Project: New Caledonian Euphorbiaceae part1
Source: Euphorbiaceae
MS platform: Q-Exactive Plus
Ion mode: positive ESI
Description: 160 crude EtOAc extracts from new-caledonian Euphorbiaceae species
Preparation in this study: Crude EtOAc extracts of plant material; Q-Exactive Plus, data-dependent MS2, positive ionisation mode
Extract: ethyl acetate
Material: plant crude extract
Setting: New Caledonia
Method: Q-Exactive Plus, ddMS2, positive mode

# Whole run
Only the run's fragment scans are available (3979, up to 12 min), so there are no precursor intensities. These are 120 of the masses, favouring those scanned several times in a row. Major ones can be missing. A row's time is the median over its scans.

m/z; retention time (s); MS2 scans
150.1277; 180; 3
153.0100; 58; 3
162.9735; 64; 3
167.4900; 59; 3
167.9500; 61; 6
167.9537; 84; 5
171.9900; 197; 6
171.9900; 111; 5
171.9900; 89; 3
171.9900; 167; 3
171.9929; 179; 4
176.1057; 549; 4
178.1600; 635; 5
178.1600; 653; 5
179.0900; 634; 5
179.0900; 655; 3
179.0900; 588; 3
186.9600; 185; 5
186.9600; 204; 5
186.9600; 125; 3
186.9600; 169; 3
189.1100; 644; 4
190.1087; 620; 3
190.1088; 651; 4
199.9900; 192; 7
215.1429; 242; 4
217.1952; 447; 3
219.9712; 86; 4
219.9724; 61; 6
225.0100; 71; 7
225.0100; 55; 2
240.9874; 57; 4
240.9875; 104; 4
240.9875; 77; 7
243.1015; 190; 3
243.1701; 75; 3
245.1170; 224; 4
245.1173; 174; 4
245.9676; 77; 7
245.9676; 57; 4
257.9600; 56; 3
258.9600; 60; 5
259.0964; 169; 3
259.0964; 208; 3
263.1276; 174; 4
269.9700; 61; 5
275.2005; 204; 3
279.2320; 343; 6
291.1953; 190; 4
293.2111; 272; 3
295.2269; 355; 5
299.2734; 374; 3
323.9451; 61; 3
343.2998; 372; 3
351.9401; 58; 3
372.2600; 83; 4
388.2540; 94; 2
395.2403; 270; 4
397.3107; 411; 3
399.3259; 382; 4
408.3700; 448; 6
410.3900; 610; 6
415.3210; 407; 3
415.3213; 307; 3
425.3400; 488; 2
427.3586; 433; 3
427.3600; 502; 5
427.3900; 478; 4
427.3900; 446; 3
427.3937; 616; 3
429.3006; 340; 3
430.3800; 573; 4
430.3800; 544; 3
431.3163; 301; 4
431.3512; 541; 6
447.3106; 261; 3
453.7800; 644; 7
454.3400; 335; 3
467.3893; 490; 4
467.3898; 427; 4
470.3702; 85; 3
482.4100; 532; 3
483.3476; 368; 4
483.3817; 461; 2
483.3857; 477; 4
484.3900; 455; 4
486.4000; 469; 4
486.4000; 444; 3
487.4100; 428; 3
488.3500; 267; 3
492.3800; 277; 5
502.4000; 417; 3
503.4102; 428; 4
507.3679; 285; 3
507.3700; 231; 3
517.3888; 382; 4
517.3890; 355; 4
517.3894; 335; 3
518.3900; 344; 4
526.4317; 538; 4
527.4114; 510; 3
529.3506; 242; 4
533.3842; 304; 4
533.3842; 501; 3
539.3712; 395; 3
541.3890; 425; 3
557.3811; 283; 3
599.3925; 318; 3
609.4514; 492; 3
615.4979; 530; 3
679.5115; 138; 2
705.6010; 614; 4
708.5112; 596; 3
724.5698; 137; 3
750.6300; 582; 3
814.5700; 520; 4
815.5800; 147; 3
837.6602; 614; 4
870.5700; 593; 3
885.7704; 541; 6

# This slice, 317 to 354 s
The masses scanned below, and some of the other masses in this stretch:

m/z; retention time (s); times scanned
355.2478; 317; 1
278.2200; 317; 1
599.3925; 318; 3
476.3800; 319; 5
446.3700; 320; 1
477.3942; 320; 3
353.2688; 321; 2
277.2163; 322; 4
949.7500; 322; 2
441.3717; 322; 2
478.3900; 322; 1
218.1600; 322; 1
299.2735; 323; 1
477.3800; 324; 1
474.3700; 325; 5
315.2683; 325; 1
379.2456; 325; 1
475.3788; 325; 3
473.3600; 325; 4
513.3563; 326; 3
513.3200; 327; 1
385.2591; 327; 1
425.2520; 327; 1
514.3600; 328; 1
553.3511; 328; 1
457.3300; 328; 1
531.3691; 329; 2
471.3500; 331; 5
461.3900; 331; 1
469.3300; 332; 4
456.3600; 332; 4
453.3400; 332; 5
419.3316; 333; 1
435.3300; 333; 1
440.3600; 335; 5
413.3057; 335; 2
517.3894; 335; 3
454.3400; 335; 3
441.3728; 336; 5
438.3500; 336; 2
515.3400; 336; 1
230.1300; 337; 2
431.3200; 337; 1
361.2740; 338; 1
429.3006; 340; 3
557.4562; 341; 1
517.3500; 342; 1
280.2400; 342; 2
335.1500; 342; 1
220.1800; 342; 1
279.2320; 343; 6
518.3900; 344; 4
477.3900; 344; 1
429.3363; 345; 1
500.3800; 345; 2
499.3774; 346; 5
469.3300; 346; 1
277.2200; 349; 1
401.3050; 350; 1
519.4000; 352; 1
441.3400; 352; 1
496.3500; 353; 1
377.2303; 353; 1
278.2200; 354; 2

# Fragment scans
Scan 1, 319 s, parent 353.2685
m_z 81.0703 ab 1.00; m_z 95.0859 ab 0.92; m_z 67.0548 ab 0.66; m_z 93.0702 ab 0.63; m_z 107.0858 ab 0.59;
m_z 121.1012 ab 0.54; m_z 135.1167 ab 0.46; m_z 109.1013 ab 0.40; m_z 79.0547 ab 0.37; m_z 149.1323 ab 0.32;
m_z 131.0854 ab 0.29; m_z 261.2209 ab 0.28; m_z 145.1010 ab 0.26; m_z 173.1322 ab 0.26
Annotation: Lipid MG 18:3 (C21H36O4, [M+H]+), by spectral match.
Peak assignments: 67.0548 C5H7+; 79.0547 C6H7+; 81.0703 C6H9+; 93.0702 C7H9+; 95.0859 C7H11+; 107.0858 C8H11+; 109.1013 C8H13+; 131.0854 C10H11+; 261.2209 C18H29O+ loss of C3H8O3

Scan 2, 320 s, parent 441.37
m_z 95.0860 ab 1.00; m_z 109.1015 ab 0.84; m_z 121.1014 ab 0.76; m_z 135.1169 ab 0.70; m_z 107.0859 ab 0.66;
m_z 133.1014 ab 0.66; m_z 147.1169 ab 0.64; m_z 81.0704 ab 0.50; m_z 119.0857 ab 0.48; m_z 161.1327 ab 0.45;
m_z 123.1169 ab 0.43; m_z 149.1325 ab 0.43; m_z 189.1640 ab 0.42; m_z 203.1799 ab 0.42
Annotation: C30H48O2, seen as [M+H]+. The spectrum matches 22-Hydoxy-2-hopen-1-one, CC(C)(O)C1CCC2(C)C1CCC1(C)C2CCC2C3(C)C(=O)C=CC(C)(C)C3CCC21C (MSI level 2).
Peak assignments: 81.0704 C6H9+; 95.0860 C7H11+; 107.0859 C8H11+; 109.1015 C8H13+; 119.0857 C9H11+; 203.1799 C15H23+

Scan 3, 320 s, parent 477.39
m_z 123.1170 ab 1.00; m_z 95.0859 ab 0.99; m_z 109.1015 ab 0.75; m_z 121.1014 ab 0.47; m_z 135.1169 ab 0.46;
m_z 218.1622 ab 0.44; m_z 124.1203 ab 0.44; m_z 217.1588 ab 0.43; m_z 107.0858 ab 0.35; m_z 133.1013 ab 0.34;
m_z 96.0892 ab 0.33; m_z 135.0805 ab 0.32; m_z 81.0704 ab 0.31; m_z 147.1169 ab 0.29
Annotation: Low-mass fragments fit 109.1015 C8H13+, 107.0858 C8H11+, 95.0859 C7H11+, 81.0704 C6H9+.

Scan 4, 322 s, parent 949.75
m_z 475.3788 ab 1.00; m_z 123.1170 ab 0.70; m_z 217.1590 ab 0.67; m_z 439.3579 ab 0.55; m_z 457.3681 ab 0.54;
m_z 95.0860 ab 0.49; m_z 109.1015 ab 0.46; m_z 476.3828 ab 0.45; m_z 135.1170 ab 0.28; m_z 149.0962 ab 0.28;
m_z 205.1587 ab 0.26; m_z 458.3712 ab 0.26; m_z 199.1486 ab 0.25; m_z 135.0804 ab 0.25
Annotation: Possibly a dimer of the ion at 475.3788. Low-mass fragments fit 109.1015 C8H13+, 95.0860 C7H11+.

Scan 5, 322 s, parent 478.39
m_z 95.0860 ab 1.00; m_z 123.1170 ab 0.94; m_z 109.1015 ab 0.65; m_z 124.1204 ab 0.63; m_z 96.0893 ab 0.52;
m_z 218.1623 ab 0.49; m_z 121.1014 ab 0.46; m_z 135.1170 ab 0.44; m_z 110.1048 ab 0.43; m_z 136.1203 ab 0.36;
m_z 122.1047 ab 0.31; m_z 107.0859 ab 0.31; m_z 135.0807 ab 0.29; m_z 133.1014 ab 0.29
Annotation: Low-mass fragments fit 135.0807 C9H11O+, 109.1015 C8H13+, 107.0859 C8H11+, 95.0860 C7H11+.

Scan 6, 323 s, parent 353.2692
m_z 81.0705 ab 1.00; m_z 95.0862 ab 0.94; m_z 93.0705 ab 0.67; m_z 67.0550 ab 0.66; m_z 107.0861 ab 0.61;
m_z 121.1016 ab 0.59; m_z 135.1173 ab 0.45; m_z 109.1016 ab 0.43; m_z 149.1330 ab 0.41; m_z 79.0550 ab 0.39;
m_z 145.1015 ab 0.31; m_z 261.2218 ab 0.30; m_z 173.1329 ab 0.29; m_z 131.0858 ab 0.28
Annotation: [M+H]+ of MG 18:3, C21H36O4; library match, given at the level the spectrum supports. Double-bond position and branching are not determined. Compound class: monoacylglycerol.
Peak assignments: 67.0550 C5H7+; 79.0550 C6H7+; 81.0705 C6H9+; 93.0705 C7H9+; 95.0862 C7H11+; 107.0861 C8H11+; 109.1016 C8H13+; 131.0858 C10H11+; 261.2218 C18H29O+ loss of C3H8O3

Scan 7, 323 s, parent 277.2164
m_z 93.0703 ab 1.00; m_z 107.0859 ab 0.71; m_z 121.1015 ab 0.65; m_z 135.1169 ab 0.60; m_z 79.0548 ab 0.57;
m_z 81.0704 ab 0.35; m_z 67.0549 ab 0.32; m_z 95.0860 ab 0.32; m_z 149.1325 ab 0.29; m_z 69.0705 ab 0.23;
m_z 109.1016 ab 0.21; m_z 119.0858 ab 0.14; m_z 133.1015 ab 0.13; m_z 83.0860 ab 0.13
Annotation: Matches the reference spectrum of FA 18:3;O: C18H30O3, ion [M+H-H2O]+. The places of the oxygens and of any double bond are not determined. (fatty acid).
Peak assignments: 67.0549 C5H7+; 69.0705 C5H9+; 79.0548 C6H7+; 81.0704 C6H9+; 83.0860 C6H11+; 93.0703 C7H9+; 95.0860 C7H11+; 107.0859 C8H11+; 109.1016 C8H13+; 119.0858 C9H11+

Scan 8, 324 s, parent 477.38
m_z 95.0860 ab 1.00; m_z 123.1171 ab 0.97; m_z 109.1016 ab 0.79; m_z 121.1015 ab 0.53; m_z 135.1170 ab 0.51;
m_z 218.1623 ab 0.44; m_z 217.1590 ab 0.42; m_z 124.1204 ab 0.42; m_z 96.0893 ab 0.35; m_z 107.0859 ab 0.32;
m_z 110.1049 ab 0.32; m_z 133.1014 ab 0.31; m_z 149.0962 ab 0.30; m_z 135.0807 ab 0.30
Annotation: Low-mass fragments fit 135.0807 C9H11O+, 109.1016 C8H13+, 107.0859 C8H11+, 95.0860 C7H11+.

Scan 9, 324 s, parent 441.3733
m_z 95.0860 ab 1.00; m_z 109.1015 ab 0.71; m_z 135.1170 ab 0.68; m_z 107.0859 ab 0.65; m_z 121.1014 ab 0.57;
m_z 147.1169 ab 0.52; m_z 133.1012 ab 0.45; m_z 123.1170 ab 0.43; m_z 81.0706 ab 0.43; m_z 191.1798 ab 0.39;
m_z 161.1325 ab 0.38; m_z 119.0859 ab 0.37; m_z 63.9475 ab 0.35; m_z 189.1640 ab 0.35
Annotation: 22-Hydoxy-2-hopen-1-one, C30H48O2, [M+H]+, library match (level 2). SMILES C12(C)CCC3C(C)(C)C=CC(=O)C3(C)C1CCC1C3(C)CCC(C(C)(C)O)C3CCC12C.
Peak assignments: 81.0706 C6H9+; 95.0860 C7H11+; 107.0859 C8H11+; 109.1015 C8H13+; 119.0859 C9H11+; 191.1798 C14H23+

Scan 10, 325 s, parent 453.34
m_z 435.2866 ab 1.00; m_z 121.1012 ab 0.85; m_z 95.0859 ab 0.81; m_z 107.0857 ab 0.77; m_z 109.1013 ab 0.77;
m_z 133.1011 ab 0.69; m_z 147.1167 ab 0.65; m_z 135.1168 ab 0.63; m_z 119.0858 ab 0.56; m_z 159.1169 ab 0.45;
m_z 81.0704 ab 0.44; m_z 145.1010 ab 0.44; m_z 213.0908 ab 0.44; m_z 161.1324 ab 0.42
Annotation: Low-mass fragments fit 119.0858 C9H11+, 109.1013 C8H13+, 107.0857 C8H11+, 95.0859 C7H11+, 81.0704 C6H9+.

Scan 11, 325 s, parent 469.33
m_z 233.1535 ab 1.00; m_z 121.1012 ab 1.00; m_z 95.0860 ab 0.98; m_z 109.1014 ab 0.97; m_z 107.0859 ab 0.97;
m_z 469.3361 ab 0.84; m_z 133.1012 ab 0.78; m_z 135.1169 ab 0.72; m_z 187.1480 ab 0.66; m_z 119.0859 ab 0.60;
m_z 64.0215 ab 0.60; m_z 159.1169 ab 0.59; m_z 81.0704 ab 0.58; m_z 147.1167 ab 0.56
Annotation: C30H45O4+ fits the precursor's mass; [M+H]+ of C30H44O4. Structure not assigned.
Peak assignments: 81.0704 C6H9+; 95.0860 C7H11+; 107.0859 C8H11+; 109.1014 C8H13+; 119.0859 C9H11+; 233.1535 C15H21O2+; 469.3361 precursor

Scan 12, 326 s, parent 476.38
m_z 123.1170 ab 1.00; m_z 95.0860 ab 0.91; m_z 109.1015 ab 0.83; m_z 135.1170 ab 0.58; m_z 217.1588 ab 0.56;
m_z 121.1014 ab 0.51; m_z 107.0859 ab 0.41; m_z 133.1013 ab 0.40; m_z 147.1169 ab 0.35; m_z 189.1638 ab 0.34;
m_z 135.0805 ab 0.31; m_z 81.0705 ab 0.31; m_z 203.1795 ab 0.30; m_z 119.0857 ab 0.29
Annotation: Tentative composition C30H51O4+. The selected precursor is its M+1 isotope peak. Confidence 0.90.

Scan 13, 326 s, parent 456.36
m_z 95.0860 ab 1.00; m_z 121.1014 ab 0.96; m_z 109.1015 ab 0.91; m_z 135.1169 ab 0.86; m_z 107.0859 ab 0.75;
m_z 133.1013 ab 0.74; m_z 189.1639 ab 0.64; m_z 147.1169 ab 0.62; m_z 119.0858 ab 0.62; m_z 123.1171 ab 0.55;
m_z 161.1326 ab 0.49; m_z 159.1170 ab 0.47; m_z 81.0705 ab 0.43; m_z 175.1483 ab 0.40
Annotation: Low-mass fragments fit 119.0858 C9H11+, 109.1015 C8H13+, 107.0859 C8H11+, 95.0860 C7H11+, 81.0705 C6H9+.

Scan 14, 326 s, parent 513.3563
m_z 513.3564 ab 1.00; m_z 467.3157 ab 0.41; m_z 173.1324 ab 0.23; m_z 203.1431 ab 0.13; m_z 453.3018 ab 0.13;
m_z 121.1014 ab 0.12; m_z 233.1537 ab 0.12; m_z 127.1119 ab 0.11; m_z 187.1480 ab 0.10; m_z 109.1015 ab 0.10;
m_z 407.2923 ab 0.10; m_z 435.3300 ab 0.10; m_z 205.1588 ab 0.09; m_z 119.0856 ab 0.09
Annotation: Low-mass fragments fit 127.1119 C8H15O+, 119.0856 C9H11+, 109.1015 C8H13+.

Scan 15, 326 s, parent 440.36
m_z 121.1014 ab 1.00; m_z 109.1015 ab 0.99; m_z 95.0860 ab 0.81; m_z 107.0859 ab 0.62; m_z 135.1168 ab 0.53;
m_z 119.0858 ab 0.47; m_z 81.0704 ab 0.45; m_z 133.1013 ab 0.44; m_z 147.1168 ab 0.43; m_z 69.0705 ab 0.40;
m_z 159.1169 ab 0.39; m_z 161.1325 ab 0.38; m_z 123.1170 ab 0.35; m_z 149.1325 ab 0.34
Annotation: Low-mass fragments fit 119.0858 C9H11+, 109.1015 C8H13+, 107.0859 C8H11+, 95.0860 C7H11+, 81.0704 C6H9+, 69.0705 C5H9+.

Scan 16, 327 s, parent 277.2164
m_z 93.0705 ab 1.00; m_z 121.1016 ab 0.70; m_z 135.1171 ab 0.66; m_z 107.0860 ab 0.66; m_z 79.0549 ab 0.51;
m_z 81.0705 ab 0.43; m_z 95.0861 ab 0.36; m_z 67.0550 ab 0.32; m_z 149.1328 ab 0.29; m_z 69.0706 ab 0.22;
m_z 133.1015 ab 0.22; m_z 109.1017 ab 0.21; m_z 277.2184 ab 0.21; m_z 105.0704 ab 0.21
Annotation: FA 18:3;O, C18H30O3, [M+H-H2O]+ (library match). The places of the oxygens and of any double bond are not determined.
Peak assignments: 67.0550 C5H7+; 69.0706 C5H9+; 79.0549 C6H7+; 81.0705 C6H9+; 93.0705 C7H9+; 95.0861 C7H11+; 105.0704 C8H9+; 107.0860 C8H11+; 109.1017 C8H13+; 277.2184 precursor

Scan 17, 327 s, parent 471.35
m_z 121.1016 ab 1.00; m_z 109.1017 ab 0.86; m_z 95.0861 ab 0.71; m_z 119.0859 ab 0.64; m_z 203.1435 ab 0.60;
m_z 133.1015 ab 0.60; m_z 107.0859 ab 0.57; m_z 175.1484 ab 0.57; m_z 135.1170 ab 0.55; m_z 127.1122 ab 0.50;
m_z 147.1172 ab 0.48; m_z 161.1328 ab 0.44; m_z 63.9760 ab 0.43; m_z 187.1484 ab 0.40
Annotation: Low-mass fragments fit 127.1122 C8H15O+, 119.0859 C9H11+, 109.1017 C8H13+, 107.0859 C8H11+, 95.0861 C7H11+.

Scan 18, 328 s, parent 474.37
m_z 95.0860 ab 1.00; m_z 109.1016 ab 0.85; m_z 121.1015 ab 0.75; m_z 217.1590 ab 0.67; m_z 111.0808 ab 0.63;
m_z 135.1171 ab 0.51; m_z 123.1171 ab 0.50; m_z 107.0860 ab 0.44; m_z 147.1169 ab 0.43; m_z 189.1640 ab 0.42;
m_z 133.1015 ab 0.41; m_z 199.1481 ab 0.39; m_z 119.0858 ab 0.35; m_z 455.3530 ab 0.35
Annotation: Low-mass fragments fit 119.0858 C9H11+, 111.0808 C7H11O+, 109.1016 C8H13+, 107.0860 C8H11+, 95.0860 C7H11+.

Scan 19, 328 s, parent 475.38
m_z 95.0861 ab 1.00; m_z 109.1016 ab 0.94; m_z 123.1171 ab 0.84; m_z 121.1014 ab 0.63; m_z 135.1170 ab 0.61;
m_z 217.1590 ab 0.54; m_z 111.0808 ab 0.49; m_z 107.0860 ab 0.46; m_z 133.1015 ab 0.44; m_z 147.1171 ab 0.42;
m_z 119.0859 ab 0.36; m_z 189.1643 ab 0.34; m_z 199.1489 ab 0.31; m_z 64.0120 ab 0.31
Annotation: Low-mass fragments fit 119.0859 C9H11+, 111.0808 C7H11O+, 109.1016 C8H13+, 107.0860 C8H11+, 95.0861 C7H11+.

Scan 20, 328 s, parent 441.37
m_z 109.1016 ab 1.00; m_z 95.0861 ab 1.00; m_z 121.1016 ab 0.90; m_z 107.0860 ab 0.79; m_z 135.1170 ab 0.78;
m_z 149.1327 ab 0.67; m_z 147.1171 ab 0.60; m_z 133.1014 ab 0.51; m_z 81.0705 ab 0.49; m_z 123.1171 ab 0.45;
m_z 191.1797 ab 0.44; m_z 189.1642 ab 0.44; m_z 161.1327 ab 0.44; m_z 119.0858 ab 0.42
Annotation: 22-Hydoxy-2-hopen-1-one, C30H48O2, [M+H]+, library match (level 2). SMILES CC(C)(O)C1CCC2(C)C1CCC1(C)C2CCC2C3(C)C(=O)C=CC(C)(C)C3CCC21C A positional isomer or stereoisomer could give the same spectrum.
Peak assignments: 81.0705 C6H9+; 95.0861 C7H11+; 107.0860 C8H11+; 109.1016 C8H13+; 119.0858 C9H11+; 191.1797 C14H23+

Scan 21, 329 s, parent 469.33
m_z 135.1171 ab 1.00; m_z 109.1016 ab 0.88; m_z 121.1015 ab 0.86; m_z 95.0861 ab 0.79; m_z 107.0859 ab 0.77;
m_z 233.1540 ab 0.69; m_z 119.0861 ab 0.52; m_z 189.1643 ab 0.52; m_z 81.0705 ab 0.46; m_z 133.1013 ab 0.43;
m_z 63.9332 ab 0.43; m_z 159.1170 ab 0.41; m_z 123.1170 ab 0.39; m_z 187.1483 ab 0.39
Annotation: C30H44O4, [M+H]+: CC1(C(=O)O)CCC2(C)CCC3(C)C(=C2C1)CC(=O)C1C2(C)CCC(=O)C(C)(C)C2CCC13C or an isomer (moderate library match).
Peak assignments: 81.0705 C6H9+; 95.0861 C7H11+; 107.0859 C8H11+; 109.1016 C8H13+; 119.0861 C9H11+

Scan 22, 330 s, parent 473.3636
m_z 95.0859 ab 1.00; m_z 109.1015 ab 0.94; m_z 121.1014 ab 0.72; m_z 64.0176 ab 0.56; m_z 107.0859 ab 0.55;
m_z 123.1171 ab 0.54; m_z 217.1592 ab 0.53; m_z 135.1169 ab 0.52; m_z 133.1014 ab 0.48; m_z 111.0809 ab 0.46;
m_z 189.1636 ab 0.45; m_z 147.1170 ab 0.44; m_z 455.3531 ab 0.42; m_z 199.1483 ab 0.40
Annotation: [M+H]+ of C30H48O4; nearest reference OC1CCC2C(=CC(=O)C3C2(C)CCC2(C)C(C(C)C(O)C=CC(C)(C)O)CCC32C)C1(C)C, or a close isomer. Compound class: Lipids and lipid-like molecules > Steroids and steroid derivatives.
Peak assignments: 95.0859 C7H11+; 107.0859 C8H11+; 109.1015 C8H13+; 199.1483 C15H19+; 217.1592 C15H21O+

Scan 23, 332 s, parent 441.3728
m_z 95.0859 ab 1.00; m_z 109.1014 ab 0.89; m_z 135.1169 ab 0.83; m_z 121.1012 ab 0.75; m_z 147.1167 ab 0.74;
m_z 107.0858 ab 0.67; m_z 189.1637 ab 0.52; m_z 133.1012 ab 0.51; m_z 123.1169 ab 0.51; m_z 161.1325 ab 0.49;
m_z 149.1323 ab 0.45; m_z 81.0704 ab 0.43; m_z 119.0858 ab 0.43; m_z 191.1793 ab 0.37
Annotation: Neutral formula C30H48O2 ([M+H]+); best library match 22-Hydoxy-2-hopen-1-one, SMILES C12(C)CCC3C(C)(C)C=CC(=O)C3(C)C1CCC1C3(C)CCC(C(C)(C)O)C3CCC12C. Regioisomers cannot be ruled out by MS2.
Peak assignments: 81.0704 C6H9+; 95.0859 C7H11+; 107.0858 C8H11+; 109.1014 C8H13+; 119.0858 C9H11+; 191.1793 C14H23+

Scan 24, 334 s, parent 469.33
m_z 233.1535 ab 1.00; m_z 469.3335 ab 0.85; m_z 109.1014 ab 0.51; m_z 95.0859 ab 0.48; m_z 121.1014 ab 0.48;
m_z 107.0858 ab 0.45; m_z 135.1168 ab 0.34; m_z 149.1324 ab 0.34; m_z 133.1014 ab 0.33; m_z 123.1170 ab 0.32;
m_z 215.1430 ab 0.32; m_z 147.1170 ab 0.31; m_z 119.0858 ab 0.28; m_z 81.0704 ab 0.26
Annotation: C30H45O4+ fits the precursor's mass; [M+H]+ of C30H44O4. Structure not assigned.
Peak assignments: 81.0704 C6H9+; 95.0859 C7H11+; 107.0858 C8H11+; 109.1014 C8H13+; 119.0858 C9H11+; 215.1430 C15H19O+; 233.1535 C15H21O2+; 469.3335 precursor

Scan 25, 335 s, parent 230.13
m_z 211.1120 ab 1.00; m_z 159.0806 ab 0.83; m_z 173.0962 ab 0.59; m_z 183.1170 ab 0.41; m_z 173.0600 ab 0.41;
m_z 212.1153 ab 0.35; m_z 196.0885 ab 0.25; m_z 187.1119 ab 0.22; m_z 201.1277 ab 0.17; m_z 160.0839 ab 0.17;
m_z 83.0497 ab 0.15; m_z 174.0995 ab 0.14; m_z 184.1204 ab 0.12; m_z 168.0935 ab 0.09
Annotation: Low-mass fragments fit 83.0497 C5H7O+.

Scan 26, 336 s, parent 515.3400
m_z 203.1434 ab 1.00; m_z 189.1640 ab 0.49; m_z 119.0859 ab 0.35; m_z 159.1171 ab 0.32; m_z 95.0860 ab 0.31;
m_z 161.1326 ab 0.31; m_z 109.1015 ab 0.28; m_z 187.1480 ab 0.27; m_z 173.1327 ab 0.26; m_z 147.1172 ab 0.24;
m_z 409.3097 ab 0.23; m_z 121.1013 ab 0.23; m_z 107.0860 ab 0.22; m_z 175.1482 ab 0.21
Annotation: Low-mass fragments fit 119.0859 C9H11+, 109.1015 C8H13+, 107.0860 C8H11+, 95.0860 C7H11+.

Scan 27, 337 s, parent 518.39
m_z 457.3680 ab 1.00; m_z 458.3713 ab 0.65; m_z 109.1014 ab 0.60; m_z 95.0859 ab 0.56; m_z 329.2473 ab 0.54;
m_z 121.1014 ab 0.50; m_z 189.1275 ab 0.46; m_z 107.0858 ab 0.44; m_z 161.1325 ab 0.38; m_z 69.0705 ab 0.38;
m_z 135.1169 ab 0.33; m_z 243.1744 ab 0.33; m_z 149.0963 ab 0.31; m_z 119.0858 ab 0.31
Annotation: Tentative composition C32H53O5+. The selected precursor is its M+1 isotope peak. Confidence 0.60.

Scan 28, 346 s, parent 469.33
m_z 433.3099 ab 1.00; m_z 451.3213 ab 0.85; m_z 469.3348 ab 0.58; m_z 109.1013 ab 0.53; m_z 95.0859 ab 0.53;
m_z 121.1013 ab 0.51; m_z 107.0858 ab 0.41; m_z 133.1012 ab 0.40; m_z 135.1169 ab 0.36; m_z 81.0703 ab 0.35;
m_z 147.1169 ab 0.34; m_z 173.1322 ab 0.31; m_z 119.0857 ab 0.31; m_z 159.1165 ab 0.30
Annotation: Best formula C30H44O4 as [M+H]+; not identified further.
Peak assignments: 81.0703 C6H9+; 95.0859 C7H11+; 107.0858 C8H11+; 109.1013 C8H13+; 119.0857 C9H11+; 433.3099 C30H41O2+ loss of 2 H2O; 451.3213 C30H43O3+ loss of H2O; 469.3348 precursor

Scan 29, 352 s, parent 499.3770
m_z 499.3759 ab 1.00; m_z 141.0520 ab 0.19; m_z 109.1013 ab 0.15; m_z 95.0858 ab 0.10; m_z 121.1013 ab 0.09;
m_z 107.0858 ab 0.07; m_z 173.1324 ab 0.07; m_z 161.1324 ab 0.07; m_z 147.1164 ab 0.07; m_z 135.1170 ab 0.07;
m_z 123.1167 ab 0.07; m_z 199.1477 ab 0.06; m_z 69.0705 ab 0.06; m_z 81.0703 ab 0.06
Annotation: Low-mass fragments fit 109.1013 C8H13+, 107.0858 C8H11+, 95.0858 C7H11+, 81.0703 C6H9+, 69.0705 C5H9+.

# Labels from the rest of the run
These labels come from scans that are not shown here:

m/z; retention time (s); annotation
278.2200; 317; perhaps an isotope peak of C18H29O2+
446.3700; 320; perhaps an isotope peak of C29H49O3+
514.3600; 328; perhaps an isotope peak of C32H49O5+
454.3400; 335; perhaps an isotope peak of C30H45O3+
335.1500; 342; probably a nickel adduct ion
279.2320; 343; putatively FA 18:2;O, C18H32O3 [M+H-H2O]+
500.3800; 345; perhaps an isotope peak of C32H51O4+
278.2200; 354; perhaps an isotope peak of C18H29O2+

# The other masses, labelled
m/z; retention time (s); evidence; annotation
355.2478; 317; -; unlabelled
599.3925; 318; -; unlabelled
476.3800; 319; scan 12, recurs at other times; perhaps an isotope peak of C30H51O4+ (perhaps background, or a peak's tail)
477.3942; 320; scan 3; unlabelled
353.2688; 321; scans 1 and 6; putatively MG 18:3, C21H36O4 [M+H]+
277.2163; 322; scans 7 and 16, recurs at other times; putatively FA 18:3;O, C18H30O3 [M+H-H2O]+ (perhaps background, or a peak's tail)
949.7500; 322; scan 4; unlabelled
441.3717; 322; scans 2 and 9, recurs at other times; putatively 22-Hydoxy-2-hopen-1-one, C30H48O2 [M+H]+ (perhaps background, or a peak's tail)
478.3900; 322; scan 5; unlabelled
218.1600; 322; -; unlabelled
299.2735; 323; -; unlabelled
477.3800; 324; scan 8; unlabelled
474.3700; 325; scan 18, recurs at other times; unlabelled (perhaps background, or a peak's tail)
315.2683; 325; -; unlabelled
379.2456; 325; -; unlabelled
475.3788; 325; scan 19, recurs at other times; unlabelled (perhaps background, or a peak's tail)
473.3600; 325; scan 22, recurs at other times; tentatively CC(C(O)C=CC(C)(C)O)C1CCC2(C)C3C(=O)C=C4C(CCC(O)C4(C)C)C3(C)CCC12C or an isomer, C30H48O4 [M+H]+ (perhaps background, or a peak's tail)
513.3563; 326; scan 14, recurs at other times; unlabelled (perhaps background, or a peak's tail)
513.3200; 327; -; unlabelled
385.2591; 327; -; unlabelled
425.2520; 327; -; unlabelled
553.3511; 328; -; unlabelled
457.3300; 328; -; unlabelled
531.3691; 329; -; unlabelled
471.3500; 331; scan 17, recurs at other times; unlabelled (perhaps background, or a peak's tail)
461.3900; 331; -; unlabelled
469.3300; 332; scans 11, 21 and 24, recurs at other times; tentatively CC1(C(=O)O)CCC2(C)CCC3(C)C(=C2C1)CC(=O)C1C2(C)CCC(=O)C(C)(C)C2CCC13C or an isomer, C30H44O4 [M+H]+ (perhaps background, or a peak's tail)
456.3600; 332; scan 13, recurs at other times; unlabelled (perhaps background, or a peak's tail)
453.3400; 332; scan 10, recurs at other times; unlabelled (perhaps background, or a peak's tail)
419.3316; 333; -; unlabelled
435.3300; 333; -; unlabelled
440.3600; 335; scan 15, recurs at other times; unlabelled (perhaps background, or a peak's tail)
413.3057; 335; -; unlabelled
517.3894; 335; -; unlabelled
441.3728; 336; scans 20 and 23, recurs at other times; putatively 22-Hydoxy-2-hopen-1-one, C30H48O2 [M+H]+ (perhaps background, or a peak's tail)
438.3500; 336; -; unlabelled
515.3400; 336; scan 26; unlabelled
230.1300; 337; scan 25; unlabelled
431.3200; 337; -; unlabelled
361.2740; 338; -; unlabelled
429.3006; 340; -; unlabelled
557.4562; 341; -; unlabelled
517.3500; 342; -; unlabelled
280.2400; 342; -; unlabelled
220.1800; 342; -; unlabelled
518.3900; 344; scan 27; perhaps an isotope peak of C32H53O5+
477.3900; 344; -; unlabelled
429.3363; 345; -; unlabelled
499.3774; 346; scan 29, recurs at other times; unlabelled (perhaps background, or a peak's tail)
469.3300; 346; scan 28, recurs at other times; probably C30H44O4 [M+H]+ (perhaps background, or a peak's tail)
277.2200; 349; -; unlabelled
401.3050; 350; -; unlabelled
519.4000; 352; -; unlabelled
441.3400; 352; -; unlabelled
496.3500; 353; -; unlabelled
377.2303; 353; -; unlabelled